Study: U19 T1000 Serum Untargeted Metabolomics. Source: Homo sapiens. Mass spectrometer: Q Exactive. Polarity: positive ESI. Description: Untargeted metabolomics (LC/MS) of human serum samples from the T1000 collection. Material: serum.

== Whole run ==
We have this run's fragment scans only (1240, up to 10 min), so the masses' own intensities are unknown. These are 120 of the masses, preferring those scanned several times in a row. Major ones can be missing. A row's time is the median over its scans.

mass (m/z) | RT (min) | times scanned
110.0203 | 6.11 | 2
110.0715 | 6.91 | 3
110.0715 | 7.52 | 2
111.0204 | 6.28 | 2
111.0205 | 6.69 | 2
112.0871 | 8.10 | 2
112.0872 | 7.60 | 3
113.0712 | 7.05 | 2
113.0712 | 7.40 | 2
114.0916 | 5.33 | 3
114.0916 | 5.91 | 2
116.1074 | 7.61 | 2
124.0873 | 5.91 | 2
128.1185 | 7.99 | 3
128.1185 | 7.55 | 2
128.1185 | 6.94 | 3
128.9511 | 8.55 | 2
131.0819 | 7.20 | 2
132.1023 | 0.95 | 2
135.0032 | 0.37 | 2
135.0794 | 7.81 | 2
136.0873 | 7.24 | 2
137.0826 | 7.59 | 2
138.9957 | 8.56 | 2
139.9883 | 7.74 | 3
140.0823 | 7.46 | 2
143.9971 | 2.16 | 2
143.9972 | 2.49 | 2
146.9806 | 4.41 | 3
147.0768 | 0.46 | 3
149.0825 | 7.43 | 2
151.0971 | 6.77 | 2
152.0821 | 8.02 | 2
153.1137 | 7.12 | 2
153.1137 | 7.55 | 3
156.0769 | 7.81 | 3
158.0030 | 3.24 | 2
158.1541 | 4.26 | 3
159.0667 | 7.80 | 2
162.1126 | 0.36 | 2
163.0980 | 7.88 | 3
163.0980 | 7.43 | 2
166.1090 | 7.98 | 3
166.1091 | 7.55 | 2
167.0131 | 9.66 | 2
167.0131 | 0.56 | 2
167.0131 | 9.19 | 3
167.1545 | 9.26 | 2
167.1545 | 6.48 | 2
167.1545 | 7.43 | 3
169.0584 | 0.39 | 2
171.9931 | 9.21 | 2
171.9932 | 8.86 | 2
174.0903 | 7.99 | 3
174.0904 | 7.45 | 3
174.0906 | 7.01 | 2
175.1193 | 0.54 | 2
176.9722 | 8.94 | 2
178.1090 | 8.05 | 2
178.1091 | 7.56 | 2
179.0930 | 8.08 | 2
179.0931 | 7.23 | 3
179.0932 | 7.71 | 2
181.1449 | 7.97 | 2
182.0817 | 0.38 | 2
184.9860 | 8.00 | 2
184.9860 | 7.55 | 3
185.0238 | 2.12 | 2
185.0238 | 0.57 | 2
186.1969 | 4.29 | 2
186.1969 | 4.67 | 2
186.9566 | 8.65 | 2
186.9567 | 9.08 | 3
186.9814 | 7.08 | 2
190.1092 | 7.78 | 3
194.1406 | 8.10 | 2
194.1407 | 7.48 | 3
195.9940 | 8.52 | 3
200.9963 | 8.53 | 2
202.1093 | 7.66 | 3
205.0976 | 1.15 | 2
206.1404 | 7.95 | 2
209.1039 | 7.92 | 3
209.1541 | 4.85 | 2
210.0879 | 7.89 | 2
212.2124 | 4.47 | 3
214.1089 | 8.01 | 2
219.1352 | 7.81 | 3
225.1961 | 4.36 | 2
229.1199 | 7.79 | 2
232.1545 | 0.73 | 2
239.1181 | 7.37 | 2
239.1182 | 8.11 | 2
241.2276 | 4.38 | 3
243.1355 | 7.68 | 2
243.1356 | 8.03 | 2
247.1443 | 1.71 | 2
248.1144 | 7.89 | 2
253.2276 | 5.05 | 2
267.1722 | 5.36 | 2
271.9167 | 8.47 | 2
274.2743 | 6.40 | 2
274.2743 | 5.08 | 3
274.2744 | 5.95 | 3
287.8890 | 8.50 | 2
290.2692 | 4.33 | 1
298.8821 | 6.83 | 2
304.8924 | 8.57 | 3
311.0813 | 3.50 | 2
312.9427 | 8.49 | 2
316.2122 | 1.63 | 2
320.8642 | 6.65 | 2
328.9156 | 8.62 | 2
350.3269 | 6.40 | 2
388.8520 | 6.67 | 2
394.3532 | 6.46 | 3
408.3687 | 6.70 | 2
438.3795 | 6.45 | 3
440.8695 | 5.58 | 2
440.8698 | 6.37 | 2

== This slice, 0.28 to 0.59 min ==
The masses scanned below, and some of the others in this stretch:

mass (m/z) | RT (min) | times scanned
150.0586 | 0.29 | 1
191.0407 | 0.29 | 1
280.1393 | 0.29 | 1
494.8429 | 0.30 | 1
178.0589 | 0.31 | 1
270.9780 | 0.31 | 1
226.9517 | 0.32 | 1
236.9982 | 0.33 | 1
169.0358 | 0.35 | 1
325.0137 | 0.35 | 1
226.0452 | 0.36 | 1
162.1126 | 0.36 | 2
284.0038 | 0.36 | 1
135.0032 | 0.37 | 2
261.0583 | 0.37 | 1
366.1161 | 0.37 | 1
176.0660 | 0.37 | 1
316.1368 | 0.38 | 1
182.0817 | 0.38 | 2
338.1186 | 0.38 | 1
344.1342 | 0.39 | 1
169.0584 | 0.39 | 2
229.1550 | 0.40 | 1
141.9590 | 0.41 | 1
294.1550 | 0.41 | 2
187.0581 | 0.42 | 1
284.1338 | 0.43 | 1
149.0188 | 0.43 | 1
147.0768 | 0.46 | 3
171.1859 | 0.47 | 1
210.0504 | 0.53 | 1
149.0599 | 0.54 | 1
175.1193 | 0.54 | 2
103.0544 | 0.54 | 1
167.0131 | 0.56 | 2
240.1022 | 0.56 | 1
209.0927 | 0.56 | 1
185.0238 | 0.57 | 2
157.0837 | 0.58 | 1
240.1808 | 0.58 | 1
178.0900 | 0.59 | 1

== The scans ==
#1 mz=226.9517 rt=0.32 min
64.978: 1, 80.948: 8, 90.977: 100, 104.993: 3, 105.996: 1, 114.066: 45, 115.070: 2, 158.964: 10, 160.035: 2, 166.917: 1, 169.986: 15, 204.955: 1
Reads as salt cluster ion.

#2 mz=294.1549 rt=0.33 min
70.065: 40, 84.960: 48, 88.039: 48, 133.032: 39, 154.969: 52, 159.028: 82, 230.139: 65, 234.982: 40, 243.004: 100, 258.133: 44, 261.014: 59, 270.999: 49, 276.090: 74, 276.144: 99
Likely formula C12H23NO7 ([M+H]+, ion C12H24NO7+). Much of the strong signal is not assigned to this ion.

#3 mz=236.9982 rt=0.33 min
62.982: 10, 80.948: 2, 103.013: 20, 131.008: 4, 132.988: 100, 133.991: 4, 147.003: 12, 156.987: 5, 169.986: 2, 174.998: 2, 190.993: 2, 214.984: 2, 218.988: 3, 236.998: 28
Formula candidates: C7H10O5PS+ 0.11.

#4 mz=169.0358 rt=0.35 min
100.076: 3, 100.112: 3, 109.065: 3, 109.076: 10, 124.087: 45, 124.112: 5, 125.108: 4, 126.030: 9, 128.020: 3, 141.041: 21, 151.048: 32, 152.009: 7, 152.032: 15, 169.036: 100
Composition C5H5N4O3+; not identified further.

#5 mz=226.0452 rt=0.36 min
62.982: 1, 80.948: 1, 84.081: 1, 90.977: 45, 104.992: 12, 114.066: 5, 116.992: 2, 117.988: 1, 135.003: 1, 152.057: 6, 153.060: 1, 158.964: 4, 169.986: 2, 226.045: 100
Reads as inorganic or metal-containing ion.

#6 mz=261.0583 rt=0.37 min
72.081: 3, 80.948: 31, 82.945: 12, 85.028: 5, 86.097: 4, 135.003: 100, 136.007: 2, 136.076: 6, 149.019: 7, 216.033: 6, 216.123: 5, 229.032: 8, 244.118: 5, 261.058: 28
Tentative composition C8H14NaO8+. Much of the strong signal is not assigned to this ion.

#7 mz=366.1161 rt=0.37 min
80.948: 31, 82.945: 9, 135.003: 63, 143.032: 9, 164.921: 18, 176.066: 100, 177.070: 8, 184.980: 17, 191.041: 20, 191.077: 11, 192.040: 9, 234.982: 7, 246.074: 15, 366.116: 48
Likely formula C15H21NO8 ([M+Na]+, ion C15H21NNaO8+).

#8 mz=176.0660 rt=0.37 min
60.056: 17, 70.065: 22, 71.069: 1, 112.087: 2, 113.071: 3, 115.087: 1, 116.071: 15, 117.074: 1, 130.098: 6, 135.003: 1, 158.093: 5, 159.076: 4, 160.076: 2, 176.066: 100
Fragments with one fitting formula: 113.071 C5H9N2O+.

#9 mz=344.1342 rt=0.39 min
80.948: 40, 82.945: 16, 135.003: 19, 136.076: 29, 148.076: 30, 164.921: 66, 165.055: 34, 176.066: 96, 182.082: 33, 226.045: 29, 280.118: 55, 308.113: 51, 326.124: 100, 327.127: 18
Elutes with scan 7, and together they fit one molecule, C15H21NO8, as [M+Na]+ there and [M+H]+ here. Likely N-Fructosyl tyrosine, O=C(O)C(Cc1ccc(O)cc1)NCC1(O)OC(CO)C(O)C1O or a close isomer (C15H21NO8, [M+H]+).
Peak assignments:
- 136.076: C8H10NO+
- 148.076: C9H10NO+
- 165.055: C9H9O3+
- 182.082: C9H12NO3+
- 280.118: C14H18NO5+
- 308.113: C15H18NO6+
- 326.124: C15H20NO7+
Ranked candidates for C15H21NO8 [M+H]+:
- 25% N-Fructosyl tyrosine, O=C(O)C(Cc1ccc(O)cc1)NCC1(O)OC(CO)C(O)C1O
- 17% N-(1-deoxy-fructopyranos-1-yl)-tyrosine betaine, O=C(O)C(Cc1ccc(O)cc1)NCC1(O)OCC(O)C(O)C1O
- 3% O=C(O)C(Cc1ccc(O)cc1)NCC(=O)C(O)C(O)C(O)CO
- 55% none of these

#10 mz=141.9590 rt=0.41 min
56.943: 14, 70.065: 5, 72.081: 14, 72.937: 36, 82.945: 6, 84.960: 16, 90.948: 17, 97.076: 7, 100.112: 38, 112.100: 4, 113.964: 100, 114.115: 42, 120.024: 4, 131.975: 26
Reads as inorganic or metal-containing ion.

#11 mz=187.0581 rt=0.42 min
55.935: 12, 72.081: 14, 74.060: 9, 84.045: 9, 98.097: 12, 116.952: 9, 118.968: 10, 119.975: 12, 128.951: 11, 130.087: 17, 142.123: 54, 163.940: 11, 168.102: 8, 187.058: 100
Fragments with one fitting formula: 84.045 C4H6NO+. Commonly read as 84.045 (glutamate or glutamine fragment), though other structures fit.

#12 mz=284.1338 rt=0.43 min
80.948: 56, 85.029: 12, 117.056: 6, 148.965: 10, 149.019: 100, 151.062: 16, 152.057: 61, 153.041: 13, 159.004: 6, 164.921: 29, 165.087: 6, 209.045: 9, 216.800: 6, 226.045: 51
Fragments with one fitting formula: 151.062 C6H7N4O+.

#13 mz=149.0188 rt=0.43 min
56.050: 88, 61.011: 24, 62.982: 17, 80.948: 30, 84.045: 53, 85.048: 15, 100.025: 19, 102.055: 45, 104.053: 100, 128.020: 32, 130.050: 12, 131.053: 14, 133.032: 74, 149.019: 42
Unknown.

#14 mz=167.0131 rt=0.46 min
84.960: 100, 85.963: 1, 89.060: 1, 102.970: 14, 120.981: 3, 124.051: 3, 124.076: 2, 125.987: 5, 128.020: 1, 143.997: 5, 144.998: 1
Reads as inorganic or metal-containing ion.

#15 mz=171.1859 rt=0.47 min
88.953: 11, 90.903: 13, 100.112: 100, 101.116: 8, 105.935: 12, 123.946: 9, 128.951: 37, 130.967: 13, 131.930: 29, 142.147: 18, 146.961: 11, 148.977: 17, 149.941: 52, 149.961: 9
Likely formula C10H22N2 ([M+H]+, ion C10H23N2+). Much of the strong signal is not assigned to this ion.

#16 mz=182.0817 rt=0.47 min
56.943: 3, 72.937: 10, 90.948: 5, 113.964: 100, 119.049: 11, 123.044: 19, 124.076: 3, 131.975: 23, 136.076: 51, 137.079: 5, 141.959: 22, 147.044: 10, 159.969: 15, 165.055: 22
Composition C9H12NO3+; not identified further. Much of the strong signal is not assigned to this ion.

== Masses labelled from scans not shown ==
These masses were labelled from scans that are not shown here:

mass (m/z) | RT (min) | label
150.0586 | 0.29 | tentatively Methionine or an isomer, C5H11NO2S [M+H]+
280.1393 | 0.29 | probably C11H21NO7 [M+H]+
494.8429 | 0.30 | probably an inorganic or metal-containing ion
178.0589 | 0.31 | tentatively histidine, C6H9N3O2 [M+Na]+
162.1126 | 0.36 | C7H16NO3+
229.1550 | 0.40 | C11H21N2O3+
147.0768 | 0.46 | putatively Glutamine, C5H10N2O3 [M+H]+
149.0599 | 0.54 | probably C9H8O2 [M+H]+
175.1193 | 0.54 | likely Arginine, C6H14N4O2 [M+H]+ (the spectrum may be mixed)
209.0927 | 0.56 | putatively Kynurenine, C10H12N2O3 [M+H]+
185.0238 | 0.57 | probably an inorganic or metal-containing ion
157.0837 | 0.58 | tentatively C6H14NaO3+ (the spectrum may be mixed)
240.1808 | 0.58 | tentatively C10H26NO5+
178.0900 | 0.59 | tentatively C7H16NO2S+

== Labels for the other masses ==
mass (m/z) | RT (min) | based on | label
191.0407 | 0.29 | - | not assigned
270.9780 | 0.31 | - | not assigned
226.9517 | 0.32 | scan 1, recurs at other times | probably a salt cluster ion (perhaps background, or a peak's tail)
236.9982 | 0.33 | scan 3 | not assigned
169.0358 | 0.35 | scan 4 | probably C5H5N4O3+
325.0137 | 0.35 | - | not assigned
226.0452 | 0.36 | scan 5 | probably an inorganic or metal-containing ion
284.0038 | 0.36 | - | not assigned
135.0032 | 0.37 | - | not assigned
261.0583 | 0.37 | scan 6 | tentatively C8H14NaO8+ (the spectrum may be mixed)
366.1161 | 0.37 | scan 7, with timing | probably [M+Na]+ of the molecule that gives 344.1342 (likely N-Fructosyl tyrosine or an isomer)
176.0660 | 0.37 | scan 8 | not assigned
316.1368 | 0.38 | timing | probably [M+Na]+ of the molecule that gives 294.1550 (C12H23NO7)
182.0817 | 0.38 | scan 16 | probably C9H12NO3+ (the spectrum may be mixed)
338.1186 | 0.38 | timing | probably [M+2Na-H]+ of the molecule that gives 294.1550 (C12H23NO7)
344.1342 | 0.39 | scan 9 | likely N-Fructosyl tyrosine or an isomer, C15H21NO8 [M+H]+
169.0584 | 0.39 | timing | probably [M+Na]+ of the molecule that gives 147.0768 (putatively Glutamine)
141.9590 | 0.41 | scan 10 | probably an inorganic or metal-containing ion
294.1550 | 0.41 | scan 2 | probably C12H23NO7 [M+H]+ (the spectrum may be mixed)
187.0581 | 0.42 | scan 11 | not assigned
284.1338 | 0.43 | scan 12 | not assigned
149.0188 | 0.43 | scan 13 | not assigned
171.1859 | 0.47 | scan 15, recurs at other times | probably C10H22N2 [M+H]+ (the spectrum may be mixed) (perhaps background, or a peak's tail)
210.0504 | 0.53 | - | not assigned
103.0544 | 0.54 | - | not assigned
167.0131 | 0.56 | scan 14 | probably an inorganic or metal-containing ion
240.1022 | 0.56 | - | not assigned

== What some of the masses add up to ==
- At 0.39 min, 2 masses probably come from one molecule, likely N-Fructosyl tyrosine or an isomer (C15H21NO8): 344.1342 [M+H]+ and 366.1161 [M+Na]+.
- At 0.41 min, 3 masses probably come from one molecule, C12H23NO7: 294.1550 [M+H]+, 316.1368 [M+Na]+ and 338.1186 [M+2Na-H]+.
- At 0.46 min, 2 masses probably come from one molecule, putatively Glutamine (C5H10N2O3): 147.0768 [M+H]+ and 169.0584 [M+Na]+.